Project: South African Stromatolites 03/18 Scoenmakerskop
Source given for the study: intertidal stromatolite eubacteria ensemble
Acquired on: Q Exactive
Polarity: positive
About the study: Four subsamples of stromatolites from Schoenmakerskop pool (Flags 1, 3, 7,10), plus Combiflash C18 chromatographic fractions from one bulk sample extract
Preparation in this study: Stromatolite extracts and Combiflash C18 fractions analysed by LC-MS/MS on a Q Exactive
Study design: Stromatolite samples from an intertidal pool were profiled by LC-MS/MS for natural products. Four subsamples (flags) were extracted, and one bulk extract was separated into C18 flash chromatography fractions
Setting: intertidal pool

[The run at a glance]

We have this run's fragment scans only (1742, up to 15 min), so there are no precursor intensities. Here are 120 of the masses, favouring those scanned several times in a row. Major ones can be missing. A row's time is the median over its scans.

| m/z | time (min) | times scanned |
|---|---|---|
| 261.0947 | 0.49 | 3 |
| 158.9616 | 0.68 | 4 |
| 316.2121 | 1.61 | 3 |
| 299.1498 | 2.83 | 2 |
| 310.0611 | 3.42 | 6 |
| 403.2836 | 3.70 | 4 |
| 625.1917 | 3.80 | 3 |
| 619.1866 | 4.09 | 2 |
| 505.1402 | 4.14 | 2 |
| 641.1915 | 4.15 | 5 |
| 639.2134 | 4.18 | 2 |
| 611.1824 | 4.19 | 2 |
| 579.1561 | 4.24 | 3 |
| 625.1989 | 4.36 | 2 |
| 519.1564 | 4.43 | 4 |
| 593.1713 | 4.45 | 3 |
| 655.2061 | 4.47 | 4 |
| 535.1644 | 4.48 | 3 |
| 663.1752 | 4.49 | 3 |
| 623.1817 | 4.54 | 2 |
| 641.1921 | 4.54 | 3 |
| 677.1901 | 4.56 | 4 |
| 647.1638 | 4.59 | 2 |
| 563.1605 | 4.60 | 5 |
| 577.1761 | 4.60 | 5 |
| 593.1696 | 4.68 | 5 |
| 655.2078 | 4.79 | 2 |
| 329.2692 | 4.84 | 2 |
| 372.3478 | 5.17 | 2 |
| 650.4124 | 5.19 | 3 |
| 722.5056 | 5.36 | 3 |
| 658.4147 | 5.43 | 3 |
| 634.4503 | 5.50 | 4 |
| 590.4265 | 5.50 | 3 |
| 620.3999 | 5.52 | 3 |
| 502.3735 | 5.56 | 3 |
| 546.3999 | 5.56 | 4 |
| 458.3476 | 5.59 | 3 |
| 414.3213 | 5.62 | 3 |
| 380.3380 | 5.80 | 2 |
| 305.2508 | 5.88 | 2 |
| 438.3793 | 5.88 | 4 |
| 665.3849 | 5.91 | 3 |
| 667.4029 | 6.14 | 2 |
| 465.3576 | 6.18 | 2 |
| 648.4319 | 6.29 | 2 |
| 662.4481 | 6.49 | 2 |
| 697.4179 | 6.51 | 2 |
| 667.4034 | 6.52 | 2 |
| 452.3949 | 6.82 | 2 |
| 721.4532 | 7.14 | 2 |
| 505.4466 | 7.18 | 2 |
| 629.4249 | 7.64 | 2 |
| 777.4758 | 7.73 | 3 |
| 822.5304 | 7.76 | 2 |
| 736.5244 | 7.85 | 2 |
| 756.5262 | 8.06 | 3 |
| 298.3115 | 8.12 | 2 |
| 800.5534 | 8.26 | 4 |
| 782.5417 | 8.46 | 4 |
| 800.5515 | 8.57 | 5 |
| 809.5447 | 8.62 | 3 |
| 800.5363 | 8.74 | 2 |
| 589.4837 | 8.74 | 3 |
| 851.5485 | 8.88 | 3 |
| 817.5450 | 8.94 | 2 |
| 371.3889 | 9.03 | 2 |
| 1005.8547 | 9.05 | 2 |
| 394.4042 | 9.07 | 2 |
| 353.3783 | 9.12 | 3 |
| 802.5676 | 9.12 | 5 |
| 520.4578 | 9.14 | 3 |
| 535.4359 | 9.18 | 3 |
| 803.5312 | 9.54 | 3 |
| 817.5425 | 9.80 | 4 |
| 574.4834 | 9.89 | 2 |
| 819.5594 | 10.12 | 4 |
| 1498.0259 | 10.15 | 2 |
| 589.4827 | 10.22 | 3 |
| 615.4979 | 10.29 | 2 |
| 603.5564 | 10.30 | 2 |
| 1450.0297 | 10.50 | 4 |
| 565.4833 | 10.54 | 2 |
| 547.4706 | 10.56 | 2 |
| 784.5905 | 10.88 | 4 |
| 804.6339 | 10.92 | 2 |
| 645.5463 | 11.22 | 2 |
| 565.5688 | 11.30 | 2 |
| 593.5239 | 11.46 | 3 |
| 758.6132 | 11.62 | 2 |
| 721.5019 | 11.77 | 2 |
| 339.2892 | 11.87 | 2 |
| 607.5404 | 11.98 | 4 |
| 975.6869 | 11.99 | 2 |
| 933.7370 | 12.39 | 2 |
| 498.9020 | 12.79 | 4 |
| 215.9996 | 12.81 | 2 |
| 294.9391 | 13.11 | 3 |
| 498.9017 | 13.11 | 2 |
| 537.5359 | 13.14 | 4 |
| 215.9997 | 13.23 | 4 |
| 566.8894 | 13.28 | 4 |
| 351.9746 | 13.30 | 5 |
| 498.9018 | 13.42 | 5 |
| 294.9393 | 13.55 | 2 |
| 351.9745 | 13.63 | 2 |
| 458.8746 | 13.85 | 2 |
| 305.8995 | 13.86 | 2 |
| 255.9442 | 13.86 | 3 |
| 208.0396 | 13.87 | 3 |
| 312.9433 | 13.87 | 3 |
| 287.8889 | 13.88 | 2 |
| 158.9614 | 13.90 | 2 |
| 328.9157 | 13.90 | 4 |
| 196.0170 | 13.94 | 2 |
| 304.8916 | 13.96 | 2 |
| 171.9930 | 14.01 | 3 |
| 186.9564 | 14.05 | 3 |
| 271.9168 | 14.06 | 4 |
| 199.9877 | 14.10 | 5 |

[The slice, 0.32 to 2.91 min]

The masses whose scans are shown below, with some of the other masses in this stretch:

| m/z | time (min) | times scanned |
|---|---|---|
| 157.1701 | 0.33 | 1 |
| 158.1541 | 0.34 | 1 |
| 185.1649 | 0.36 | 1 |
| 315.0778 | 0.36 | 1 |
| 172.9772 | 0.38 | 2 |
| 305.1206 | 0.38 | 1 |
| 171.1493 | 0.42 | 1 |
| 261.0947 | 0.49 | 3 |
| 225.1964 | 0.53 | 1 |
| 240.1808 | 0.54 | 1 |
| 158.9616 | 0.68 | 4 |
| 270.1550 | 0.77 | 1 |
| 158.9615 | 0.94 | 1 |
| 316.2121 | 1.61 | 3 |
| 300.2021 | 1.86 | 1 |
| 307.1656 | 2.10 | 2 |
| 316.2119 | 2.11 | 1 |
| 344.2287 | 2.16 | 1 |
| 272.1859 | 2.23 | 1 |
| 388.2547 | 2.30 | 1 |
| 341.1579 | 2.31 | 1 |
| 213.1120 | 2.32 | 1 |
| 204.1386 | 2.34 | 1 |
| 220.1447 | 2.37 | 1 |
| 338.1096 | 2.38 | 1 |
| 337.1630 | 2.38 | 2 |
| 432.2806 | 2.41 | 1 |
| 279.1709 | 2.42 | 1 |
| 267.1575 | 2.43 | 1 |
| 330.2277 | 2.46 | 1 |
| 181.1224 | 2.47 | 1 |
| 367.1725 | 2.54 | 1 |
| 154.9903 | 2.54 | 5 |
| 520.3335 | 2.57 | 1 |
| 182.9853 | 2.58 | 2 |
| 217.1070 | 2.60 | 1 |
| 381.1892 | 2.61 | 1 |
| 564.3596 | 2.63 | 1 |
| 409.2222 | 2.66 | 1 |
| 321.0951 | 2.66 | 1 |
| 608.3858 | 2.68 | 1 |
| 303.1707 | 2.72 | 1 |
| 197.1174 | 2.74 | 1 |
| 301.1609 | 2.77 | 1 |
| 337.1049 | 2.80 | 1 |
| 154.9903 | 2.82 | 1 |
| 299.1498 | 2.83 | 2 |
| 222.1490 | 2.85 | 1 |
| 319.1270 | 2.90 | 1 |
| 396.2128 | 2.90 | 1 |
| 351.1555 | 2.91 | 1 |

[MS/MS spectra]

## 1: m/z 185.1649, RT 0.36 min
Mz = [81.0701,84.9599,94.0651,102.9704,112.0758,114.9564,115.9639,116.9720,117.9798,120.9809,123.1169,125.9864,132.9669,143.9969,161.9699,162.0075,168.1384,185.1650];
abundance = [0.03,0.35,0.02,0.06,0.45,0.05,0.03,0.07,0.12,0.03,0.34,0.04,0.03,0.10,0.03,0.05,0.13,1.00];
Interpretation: Composition C10H21N2O+; not identified further.
Peaks:
- m/z 185.1650 C10H21N2O+ precursor
- m/z 168.1384 C10H18NO+ loss of NH3
- m/z 123.1169 C9H15+ loss of CH6N2O
- m/z 112.0758 C6H10NO+ loss of C4H11N
- m/z 94.0651 C6H8N+
- m/z 81.0701 C6H9+ loss of C4H12N2O

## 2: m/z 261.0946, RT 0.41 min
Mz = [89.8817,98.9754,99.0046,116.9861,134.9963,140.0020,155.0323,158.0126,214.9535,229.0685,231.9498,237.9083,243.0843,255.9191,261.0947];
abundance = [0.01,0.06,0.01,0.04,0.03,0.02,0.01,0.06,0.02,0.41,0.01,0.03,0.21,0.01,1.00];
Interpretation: Ion C9H18NaO7+, likely [M+Na]+ of C9H18O7; structure open.
Peaks:
- m/z 261.0947 C9H18NaO7+ precursor
- m/z 243.0843 C9H16NaO6+ loss of H2O
- m/z 229.0685 C8H14NaO6+ loss of CH4O

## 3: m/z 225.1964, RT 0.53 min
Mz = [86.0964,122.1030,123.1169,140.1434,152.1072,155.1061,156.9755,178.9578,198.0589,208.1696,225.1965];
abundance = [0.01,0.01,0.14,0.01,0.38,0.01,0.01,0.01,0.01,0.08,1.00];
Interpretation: Ion C13H25N2O+, likely [M+H]+ of C13H24N2O; structure open.
Peaks:
- m/z 225.1965 C13H25N2O+ precursor
- m/z 208.1696 C13H22NO+ loss of NH3
- m/z 152.1072 C9H14NO+ loss of C4H11N
- m/z 123.1169 C9H15+ loss of C4H10N2O
Candidates for C13H24N2O [M+H]+, with the chance of each:
- C=C(C)C(=O)NC1CC(C)(C)NC(C)(C)C1 0.47
- 1-(2,2,6,6-tetramethylpiperidin-4-yl)pyrrolidin-2-one, CC1(C)CC(N2CCCC2=O)CC(C)(C)N1 0.20
- N-(2,2,6,6-tetramethylpiperidin-4-yl)but-2-enamide, CC=CC(=O)NC1CC(C)(C)NC(C)(C)C1 0.06
- CC1(C)CC(NC(=O)C2CC2)CC(C)(C)N1 0.04
- something else 0.23

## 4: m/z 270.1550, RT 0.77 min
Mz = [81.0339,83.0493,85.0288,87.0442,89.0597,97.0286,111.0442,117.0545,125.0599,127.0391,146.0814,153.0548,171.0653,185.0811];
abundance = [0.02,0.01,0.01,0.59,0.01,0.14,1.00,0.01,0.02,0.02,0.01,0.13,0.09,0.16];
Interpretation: Tentative composition C10H24NO7+.
Peaks:
- m/z 185.0811 C9H13O4+
- m/z 171.0653 C8H11O4+
- m/z 153.0548 C8H9O3+
- m/z 111.0442 C6H7O2+
- m/z 97.0286 C5H5O2+
- m/z 87.0442 C4H7O2+

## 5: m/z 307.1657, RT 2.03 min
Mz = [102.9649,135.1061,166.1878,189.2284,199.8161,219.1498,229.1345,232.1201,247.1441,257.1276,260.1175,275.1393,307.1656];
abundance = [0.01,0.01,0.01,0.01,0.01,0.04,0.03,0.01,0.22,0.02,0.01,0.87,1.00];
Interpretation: Ion C16H23N2O4+, likely [M+H]+ of C16H22N2O4; structure open.
Peaks:
- m/z 307.1656 C16H23N2O4+ precursor
- m/z 275.1393 C15H19N2O3+ loss of CH4O
- m/z 247.1441 C14H19N2O2+ loss of C2H4O2
- m/z 219.1498 C13H19N2O+ loss of C3H4O3

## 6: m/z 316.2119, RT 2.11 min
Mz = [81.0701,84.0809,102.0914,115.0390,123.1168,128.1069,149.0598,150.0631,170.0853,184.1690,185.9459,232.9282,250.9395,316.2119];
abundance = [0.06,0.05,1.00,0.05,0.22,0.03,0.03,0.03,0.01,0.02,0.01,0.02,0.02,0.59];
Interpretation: Ion C16H30NO5+, likely [M+H]+ of C16H29NO5; structure open.
Peaks:
- m/z 316.2119 C16H30NO5+ precursor
- m/z 123.1168 C9H15+ loss of C7H15NO5
- m/z 115.0390 C5H7O3+
- m/z 102.0914 C5H12NO+
- m/z 84.0809 C5H10N+
- m/z 81.0701 C6H9+
Candidates for C16H29NO5 [M+H]+, with the chance of each:
- COC(=O)CCC(=O)OCCN1C(C)(C)CC(O)CC1(C)C 0.11
- CC1(C)CC(OC(=O)CCCC(=O)O)CC(C)(C)N1CCO (in silico) 0.03
- COC(=O)CCC(=O)OC1CC(C)(C)N(CCO)C(C)(C)C1 (in silico) 0.03
- something else 0.83

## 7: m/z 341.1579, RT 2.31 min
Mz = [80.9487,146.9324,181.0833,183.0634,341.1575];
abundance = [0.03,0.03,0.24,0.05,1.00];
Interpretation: Composition C15H26NaO7+; not identified further.
Peaks:
- m/z 341.1575 C15H26NaO7+ precursor
- m/z 183.0634 C7H12NaO4+ loss of C8H14O3
- m/z 181.0833 C8H14NaO3+ loss of C7H12O4
Candidates for C15H26O7 [M+Na]+, with the chance of each:
- COC1OC(C)C(O)C2OC3(CCCCC3(OC)OC)OC12 0.07
- CC(=O)CCOCCC(=O)CC1OC(CO)C(O)C(O)C1C 0.04
- something else 0.89

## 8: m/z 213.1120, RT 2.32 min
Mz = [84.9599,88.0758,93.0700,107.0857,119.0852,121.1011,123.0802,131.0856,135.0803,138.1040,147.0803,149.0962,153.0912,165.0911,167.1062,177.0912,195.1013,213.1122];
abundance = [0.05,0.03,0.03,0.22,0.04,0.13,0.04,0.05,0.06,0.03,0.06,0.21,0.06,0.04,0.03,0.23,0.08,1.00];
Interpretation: Ion C11H17O4+, likely [M+H]+ of C11H16O4; structure open.
Peaks:
- m/z 213.1122 C11H17O4+ precursor
- m/z 195.1013 C11H15O3+ loss of H2O
- m/z 177.0912 C11H13O2+ loss of 2 H2O
- m/z 167.1062 C10H15O2+ loss of CH2O2
- m/z 165.0911 C10H13O2+ loss of CH4O2
- m/z 153.0912 C9H13O2+ loss of C2H4O2
- m/z 149.0962 C10H13O+ loss of CH2O2 + H2O
- m/z 147.0803 C10H11O+
- m/z 135.0803 C9H11O+ loss of C2H6O3
- m/z 131.0856 C10H11+
- m/z 123.0802 C8H11O+ loss of C3H6O3
- m/z 121.1011 C9H13+ loss of C2H4O4
- m/z 119.0852 C9H11+ loss of C2H6O4
- m/z 107.0857 C8H11+ loss of C3H6O4
- m/z 93.0700 C7H9+ loss of C4H8O4

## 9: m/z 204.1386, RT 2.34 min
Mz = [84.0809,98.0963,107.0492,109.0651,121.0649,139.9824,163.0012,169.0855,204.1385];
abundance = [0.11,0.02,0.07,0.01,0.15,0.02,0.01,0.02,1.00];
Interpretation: Composition C13H18NO+; not identified further.
Peaks:
- m/z 204.1385 C13H18NO+ precursor
- m/z 121.0649 C8H9O+ loss of C5H9N
- m/z 109.0651 C7H9O+ loss of C6H9N
- m/z 107.0492 C7H7O+ loss of C6H11N
- m/z 98.0963 C6H12N+ loss of C7H6O
- m/z 84.0809 C5H10N+ loss of C8H8O

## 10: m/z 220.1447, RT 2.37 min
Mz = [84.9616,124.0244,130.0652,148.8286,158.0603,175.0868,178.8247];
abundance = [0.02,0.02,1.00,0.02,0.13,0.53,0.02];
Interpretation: Composition C12H18N3O+; not identified further.
Peaks:
- m/z 175.0868 C10H11N2O+ loss of C2H7N
- m/z 130.0652 C9H8N+ loss of C3H10N2O

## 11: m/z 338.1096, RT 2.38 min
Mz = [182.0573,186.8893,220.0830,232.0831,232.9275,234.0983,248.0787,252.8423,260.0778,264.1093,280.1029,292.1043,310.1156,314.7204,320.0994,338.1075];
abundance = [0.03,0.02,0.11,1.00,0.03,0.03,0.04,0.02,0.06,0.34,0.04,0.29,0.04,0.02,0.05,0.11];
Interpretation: Ion C13H16N5O6+, likely [M+H]+ of C13H15N5O6; structure open.
Peaks:
- m/z 338.1075 C13H16N5O6+ precursor
- m/z 320.0994 C13H14N5O5+ loss of H2O
- m/z 310.1156 C12H16N5O5+ loss of CO
- m/z 292.1043 C12H14N5O4+ loss of CH2O2
- m/z 264.1093 C11H14N5O3+ loss of C2H2O3
- m/z 260.0778 C11H10N5O3+ loss of C2H6O3
- m/z 232.0831 C10H10N5O2+ loss of C3H6O4
- m/z 220.0830 C9H10N5O2+ loss of C4H6O4

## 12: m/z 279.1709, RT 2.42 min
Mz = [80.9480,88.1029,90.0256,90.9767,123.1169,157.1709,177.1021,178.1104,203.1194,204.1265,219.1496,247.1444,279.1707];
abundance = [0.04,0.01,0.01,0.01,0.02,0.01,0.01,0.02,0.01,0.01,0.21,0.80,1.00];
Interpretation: Ion C15H23N2O3+, likely [M+H]+ of C15H22N2O3; structure open.
Peaks:
- m/z 279.1707 C15H23N2O3+ precursor
- m/z 247.1444 C14H19N2O2+ loss of CH4O
- m/z 219.1496 C13H19N2O+ loss of C2H4O2

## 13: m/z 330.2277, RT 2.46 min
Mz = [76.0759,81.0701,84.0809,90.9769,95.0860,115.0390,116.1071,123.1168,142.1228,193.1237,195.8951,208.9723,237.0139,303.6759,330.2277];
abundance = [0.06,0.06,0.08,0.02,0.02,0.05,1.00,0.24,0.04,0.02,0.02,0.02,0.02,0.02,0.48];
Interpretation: Ion C17H32NO5+, likely [M+H]+ of C17H31NO5; structure open.
Peaks:
- m/z 330.2277 C17H32NO5+ precursor
- m/z 142.1228 C8H16NO+ loss of C9H16O4
- m/z 123.1168 C9H15+
- m/z 116.1071 C6H14NO+
- m/z 115.0390 C5H7O3+
- m/z 84.0809 C5H10N+
- m/z 81.0701 C6H9+
- m/z 76.0759 C3H10NO+
Candidates for C17H31NO5 [M+H]+, with the chance of each:
- COCCN1C(C)(C)CC(OC(=O)CCCC(=O)O)CC1(C)C (in silico) 0.09
- COCCN1C(C)(C)CC(OC(=O)CCC(=O)OC)CC1(C)C (in silico) 0.06
- something else 0.85

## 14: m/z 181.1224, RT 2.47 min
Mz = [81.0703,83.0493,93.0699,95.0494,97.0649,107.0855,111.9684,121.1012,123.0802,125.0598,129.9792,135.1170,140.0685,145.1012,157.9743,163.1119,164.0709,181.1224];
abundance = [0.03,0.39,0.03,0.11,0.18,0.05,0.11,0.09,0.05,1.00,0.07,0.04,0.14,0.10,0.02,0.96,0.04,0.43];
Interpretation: Composition C11H17O2+; not identified further.
Peaks:
- m/z 181.1224 C11H17O2+ precursor
- m/z 163.1119 C11H15O+ loss of H2O
- m/z 145.1012 C11H13+ loss of 2 H2O
- m/z 125.0598 C7H9O2+ loss of C4H8
- m/z 123.0802 C8H11O+ loss of C3H6O
- m/z 121.1012 C9H13+ loss of C2H4O2
- m/z 107.0855 C8H11+ loss of C3H6O2
- m/z 97.0649 C6H9O+ loss of C5H8O
- m/z 95.0494 C6H7O+ loss of C5H10O
- m/z 83.0493 C5H7O+ loss of C6H10O

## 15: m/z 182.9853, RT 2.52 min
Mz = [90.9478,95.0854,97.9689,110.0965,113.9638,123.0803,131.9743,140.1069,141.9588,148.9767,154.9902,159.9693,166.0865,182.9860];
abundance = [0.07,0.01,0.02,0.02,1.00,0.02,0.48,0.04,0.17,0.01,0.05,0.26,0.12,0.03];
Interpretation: Likely inorganic or metal-containing ion.

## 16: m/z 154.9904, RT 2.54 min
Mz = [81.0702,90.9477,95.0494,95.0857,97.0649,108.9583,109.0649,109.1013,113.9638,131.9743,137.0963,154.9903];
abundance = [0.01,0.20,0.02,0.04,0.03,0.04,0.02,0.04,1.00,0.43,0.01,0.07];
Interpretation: Likely iron adduct ion: FeC4H7N2O+.

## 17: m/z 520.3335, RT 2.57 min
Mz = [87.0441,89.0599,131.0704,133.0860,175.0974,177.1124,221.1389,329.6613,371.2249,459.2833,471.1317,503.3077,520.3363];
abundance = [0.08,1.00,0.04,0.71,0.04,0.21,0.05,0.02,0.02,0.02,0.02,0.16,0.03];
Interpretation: [M+NH4]+, C22H46O12, OCCOCCOCCOCCOCCOCCOCCOCCOCCOCCOCCO, undecaethylene glycol [level 2].
Peaks:
- m/z 520.3363 C22H50NO12+ precursor
- m/z 503.3077 C22H47O12+ loss of NH3
- m/z 221.1389 C10H21O5+ from *CCOCCOCCOCCOCCO
- m/z 177.1124 C8H17O4+ from *CCOCCOCCOCCO
- m/z 175.0974 C8H15O4+
- m/z 133.0860 C6H13O3+ from *CCOCCOCCO
- m/z 131.0704 C6H11O3+
- m/z 89.0599 C4H9O2+ from *CCOCCO
- m/z 87.0441 C4H7O2+

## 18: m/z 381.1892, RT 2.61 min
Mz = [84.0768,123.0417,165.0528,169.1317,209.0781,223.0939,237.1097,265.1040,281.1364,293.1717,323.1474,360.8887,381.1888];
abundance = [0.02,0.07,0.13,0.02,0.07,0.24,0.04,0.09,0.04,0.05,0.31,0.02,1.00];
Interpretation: Tentative composition C18H30NaO7+.
Peaks:
- m/z 381.1888 C18H30NaO7+ precursor
- m/z 323.1474 C15H24NaO6+ loss of C3H6O
- m/z 293.1717 C15H26NaO4+ loss of C3H4O3
- m/z 281.1364 C13H22NaO5+ loss of C5H8O2
- m/z 265.1040 C12H18NaO5+ loss of C6H12O2
- m/z 237.1097 C11H18NaO4+ loss of C7H12O3
- m/z 223.0939 C10H16NaO4+ loss of C8H14O3
- m/z 209.0781 C9H14NaO4+ loss of C9H16O3
- m/z 165.0528 C7H10NaO3+
- m/z 123.0417 C5H8NaO2+

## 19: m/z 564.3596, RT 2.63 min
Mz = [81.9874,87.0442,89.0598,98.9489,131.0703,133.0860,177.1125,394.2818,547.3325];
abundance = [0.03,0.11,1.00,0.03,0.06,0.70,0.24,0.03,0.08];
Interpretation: [M+NH4]+, C24H50O13, OCCOCCOCCOCCOCCOCCOCCOCCOCCOCCOCCOCCO, dodecaethylene glycol [level 2] No standard was run, so an isomer is possible.
Peaks:
- m/z 547.3325 C24H51O13+ loss of NH3
- m/z 177.1125 C8H17O4+ from *CCOCCOCCOCCO
- m/z 133.0860 C6H13O3+ from *CCOCCOCCO
- m/z 131.0703 C6H11O3+
- m/z 89.0598 C4H9O2+ from *CCOCCO
- m/z 87.0442 C4H7O2+

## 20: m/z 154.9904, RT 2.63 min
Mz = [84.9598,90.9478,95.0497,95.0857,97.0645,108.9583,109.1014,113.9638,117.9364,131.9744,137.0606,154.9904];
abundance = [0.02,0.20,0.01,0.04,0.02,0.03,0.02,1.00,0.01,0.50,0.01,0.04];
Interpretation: Likely iron adduct ion: FeC4H7N2O+.

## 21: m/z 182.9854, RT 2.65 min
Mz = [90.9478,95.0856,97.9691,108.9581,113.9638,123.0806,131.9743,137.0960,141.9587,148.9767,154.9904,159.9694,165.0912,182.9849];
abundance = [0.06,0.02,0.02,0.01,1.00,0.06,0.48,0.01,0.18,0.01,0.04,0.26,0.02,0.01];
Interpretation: Likely inorganic or metal-containing ion.

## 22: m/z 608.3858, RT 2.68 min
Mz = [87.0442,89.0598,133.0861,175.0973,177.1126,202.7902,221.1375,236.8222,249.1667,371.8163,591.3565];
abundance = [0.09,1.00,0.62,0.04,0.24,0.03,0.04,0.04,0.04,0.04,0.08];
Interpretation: Tentative: HO-PEG13-OH (C26H54O14, [M+NH4]+), OCCOCCOCCOCCOCCOCCOCCOCCOCCOCCOCCOCCOCCO, or a close isomer.
Peaks:
- m/z 177.1126 C8H17O4+
- m/z 133.0861 C6H13O3+
- m/z 89.0598 C4H9O2+
- m/z 87.0442 C4H7O2+

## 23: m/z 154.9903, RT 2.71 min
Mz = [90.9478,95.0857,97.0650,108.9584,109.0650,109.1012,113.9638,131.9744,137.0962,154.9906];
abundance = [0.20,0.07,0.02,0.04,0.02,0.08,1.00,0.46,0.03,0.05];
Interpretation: Likely iron adduct ion: FeC4H7N2O+.

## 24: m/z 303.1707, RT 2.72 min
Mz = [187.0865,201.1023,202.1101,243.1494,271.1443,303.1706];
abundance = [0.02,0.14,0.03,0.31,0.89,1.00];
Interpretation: Ion C17H23N2O3+, likely [M+H]+ of C17H22N2O3; structure open.
Peaks:
- m/z 303.1706 C17H23N2O3+ precursor
- m/z 271.1443 C16H19N2O2+ loss of CH4O
- m/z 243.1494 C15H19N2O+ loss of C2H4O2
- m/z 201.1023 C12H13N2O+ loss of C5H10O2

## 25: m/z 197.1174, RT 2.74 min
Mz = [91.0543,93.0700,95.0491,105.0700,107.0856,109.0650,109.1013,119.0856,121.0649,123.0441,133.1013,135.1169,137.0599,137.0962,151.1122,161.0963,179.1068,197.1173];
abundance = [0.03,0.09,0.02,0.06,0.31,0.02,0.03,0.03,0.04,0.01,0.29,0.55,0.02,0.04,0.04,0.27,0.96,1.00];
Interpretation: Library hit: Loliolide; C11H16O3; [M+H]+; CC1(C)CC(O)CC2(C)OC(=O)C=C12. Stereochemistry is not determined.
Peaks:
- m/z 197.1173 C11H17O3+ precursor
- m/z 179.1068 C11H15O2+ loss of H2O
- m/z 161.0963 C11H13O+ loss of 2 H2O
- m/z 151.1122 C10H15O+ loss of CH2O2
- m/z 137.0962 C9H13O+ loss of C2H4O2
- m/z 137.0599 C8H9O2+ loss of C3H8O
- m/z 135.1169 C10H15+ loss of CH2O3
- m/z 133.1013 C10H13+ loss of CH2O2 + H2O
- m/z 123.0441 C7H7O2+ loss of C4H10O
- m/z 121.0649 C8H9O+ loss of C3H8O2
- m/z 119.0856 C9H11+ loss of C2H6O3
- m/z 109.1013 C8H13+ loss of C3H4O3
- m/z 109.0650 C7H9O+ loss of C4H8O2
- m/z 107.0856 C8H11+ loss of C3H6O3
- m/z 105.0700 C8H9+ loss of C3H8O3
- m/z 95.0491 C6H7O+ loss of C5H10O2
- m/z 93.0700 C7H9+ loss of C4H8O3
- m/z 91.0543 C7H7+ loss of C4H10O3

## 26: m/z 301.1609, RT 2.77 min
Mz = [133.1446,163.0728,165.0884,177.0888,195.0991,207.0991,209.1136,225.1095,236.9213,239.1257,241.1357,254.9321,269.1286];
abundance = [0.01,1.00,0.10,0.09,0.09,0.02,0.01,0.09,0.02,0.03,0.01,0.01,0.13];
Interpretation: Ion C11H21N6O4+, likely [M+H]+ of C11H20N6O4; structure open.
Peaks:
- m/z 225.1095 C8H13N6O2+ loss of C3H8O2
- m/z 195.0991 C7H11N6O+ loss of C4H10O3
- m/z 165.0884 C6H9N6+ loss of C5H12O4
- m/z 163.0728 C6H7N6+
Candidates, with the chance of each:
- COCNc1nc(N(CO)COC)nc(N(CO)COC)n1 as [M+H-H2O]+ 0.18
- COCNc1nc(NC(C)=O)nc(N(COC)COC)n1 as [M+H]+ 0.07
- COCN(CO)c1nc(NCO)nc(N(COC)COC)n1 as [M+H-H2O]+ 0.06
- COCNc1nc(N(C)COC)nc(N(C=O)COC)n1 as [M+H]+ 0.04
- something else 0.65

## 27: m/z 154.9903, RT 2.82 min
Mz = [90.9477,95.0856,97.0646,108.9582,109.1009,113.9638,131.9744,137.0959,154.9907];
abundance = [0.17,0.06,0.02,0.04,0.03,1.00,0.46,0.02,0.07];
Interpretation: Likely iron adduct ion: FeC4H7N2O+.

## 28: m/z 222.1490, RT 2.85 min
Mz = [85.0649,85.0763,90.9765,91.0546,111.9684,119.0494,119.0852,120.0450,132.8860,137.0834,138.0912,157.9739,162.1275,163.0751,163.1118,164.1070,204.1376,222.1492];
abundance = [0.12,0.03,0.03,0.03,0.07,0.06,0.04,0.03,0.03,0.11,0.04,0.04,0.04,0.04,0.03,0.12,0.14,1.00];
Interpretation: Composition C13H20NO2+; not identified further.
Peaks:
- m/z 222.1492 C13H20NO2+ precursor
- m/z 204.1376 C13H18NO+ loss of H2O
- m/z 164.1070 C10H14NO+ loss of C3H6O
- m/z 163.1118 C11H15O+ loss of C2H5NO
- m/z 163.0751 C10H11O2+ loss of C3H9N
- m/z 162.1275 C11H16N+ loss of C2H4O2
- m/z 138.0912 C8H12NO+ loss of C5H8O
- m/z 137.0834 C8H11NO+•
- m/z 120.0450 C7H6NO+ loss of C6H14O
- m/z 119.0852 C9H11+ loss of C4H9NO2
- m/z 119.0494 C8H7O+ loss of C5H13NO
- m/z 91.0546 C7H7+ loss of C6H13NO2
- m/z 85.0649 C5H9O+ loss of C8H11NO

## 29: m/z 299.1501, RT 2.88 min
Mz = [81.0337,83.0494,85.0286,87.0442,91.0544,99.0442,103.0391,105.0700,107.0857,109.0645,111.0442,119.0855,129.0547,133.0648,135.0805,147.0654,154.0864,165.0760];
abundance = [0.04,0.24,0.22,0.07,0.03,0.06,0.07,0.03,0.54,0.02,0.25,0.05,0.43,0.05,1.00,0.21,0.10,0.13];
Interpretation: Ion C15H23O6+, likely [M+H]+ of C15H22O6; structure open.
Peaks:
- m/z 165.0760 C6H13O5+ loss of C9H10O
- m/z 147.0654 C6H11O4+ loss of C9H12O2
- m/z 135.0805 C9H11O+ loss of C6H12O5
- m/z 133.0648 C9H9O+ loss of C6H14O5
- m/z 129.0547 C6H9O3+ loss of C9H14O3
- m/z 119.0855 C9H11+ loss of C6H12O6
- m/z 111.0442 C6H7O2+ loss of C9H16O4
- m/z 107.0857 C8H11+ loss of C7H12O6
- m/z 103.0391 C4H7O3+ loss of C11H16O3
- m/z 99.0442 C5H7O2+
- m/z 87.0442 C4H7O2+
- m/z 85.0286 C4H5O2+
- m/z 83.0494 C5H7O+
Candidates for C15H22O6 [M+H]+, with the chance of each:
- Cc1ccc(C2OCC(O)C(C(O)C(O)CO)O2)cc1C 0.17
- Cc1ccc(C2OC(CO)C(O)C(C(O)CO)O2)cc1C 0.08
- Cc1ccc(C2OCC(O)C(C(O)C(O)CO)O2)c(C)c1 0.06
- something else 0.69

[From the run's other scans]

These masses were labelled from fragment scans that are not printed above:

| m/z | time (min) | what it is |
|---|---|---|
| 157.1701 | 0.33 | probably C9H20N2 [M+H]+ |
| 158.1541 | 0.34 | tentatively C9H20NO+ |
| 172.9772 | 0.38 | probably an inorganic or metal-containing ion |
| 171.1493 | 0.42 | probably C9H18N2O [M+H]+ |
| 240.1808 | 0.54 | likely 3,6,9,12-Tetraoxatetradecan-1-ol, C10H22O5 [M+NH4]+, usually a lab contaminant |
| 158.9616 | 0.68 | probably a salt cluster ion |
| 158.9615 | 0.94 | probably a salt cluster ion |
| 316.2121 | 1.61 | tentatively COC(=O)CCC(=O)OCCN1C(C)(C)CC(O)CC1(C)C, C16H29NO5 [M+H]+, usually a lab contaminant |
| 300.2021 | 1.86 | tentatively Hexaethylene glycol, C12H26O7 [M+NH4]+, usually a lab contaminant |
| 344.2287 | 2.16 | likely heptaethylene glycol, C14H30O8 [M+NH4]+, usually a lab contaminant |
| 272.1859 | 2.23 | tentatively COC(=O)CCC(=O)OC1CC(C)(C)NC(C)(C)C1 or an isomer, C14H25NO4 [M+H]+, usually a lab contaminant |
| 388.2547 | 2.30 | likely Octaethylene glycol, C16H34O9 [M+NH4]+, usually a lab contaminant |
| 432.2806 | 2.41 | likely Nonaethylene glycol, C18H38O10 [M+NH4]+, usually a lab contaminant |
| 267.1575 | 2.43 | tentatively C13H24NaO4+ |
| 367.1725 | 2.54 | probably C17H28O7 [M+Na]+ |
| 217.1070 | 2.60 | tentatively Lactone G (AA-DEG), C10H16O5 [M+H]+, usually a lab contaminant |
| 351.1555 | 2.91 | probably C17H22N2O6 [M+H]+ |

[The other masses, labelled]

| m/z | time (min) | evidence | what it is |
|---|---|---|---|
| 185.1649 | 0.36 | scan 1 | C10H21N2O+ |
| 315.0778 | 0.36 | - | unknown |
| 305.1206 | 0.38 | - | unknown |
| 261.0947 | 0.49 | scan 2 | probably C9H18O7 [M+Na]+ |
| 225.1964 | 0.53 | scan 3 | probably C13H24N2O [M+H]+ |
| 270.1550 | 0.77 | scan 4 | tentatively C10H24NO7+ |
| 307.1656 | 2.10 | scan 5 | probably C16H22N2O4 [M+H]+ |
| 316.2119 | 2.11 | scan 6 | probably C16H29NO5 [M+H]+ |
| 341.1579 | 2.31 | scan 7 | C15H26NaO7+ |
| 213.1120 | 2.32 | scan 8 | probably C11H16O4 [M+H]+ |
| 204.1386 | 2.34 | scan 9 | C13H18NO+ |
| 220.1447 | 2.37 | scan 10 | C12H18N3O+ |
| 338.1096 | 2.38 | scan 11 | probably C13H15N5O6 [M+H]+ |
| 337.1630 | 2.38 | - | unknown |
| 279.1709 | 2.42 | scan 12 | probably C15H22N2O3 [M+H]+ |
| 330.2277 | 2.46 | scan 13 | probably C17H31NO5 [M+H]+ |
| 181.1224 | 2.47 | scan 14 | C11H17O2+ |
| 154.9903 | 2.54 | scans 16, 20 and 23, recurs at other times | probably an iron adduct ion (perhaps background, or a peak's tail) |
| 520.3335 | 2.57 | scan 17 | putatively undecaethylene glycol, C22H46O12 [M+NH4]+, usually a lab contaminant |
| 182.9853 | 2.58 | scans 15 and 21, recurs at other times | probably an inorganic or metal-containing ion (perhaps background, or a peak's tail) |
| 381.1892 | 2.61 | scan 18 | tentatively C18H30NaO7+ |
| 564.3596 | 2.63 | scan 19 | putatively dodecaethylene glycol, C24H50O13 [M+NH4]+, usually a lab contaminant |
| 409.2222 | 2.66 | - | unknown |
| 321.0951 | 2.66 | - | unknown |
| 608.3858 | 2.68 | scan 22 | tentatively HO-PEG13-OH or an isomer, C26H54O14 [M+NH4]+, usually a lab contaminant |
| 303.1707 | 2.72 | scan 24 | probably C17H22N2O3 [M+H]+ |
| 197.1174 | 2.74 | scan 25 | putatively Loliolide, C11H16O3 [M+H]+ |
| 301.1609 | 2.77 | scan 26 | probably C11H20N6O4 [M+H]+ |
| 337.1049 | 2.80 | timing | probably [M+K]+ of the molecule that gives 299.1498 (C15H22O6) |
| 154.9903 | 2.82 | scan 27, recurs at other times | probably an iron adduct ion (perhaps background, or a peak's tail) |
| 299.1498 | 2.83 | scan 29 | probably C15H22O6 [M+H]+ |
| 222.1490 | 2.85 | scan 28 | C13H20NO2+ |
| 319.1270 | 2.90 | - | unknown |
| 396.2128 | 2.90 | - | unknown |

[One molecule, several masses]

- At 2.83 min, 2 masses probably come from one molecule, C15H22O6: 299.1498 [M+H]+ and 337.1049 [M+K]+.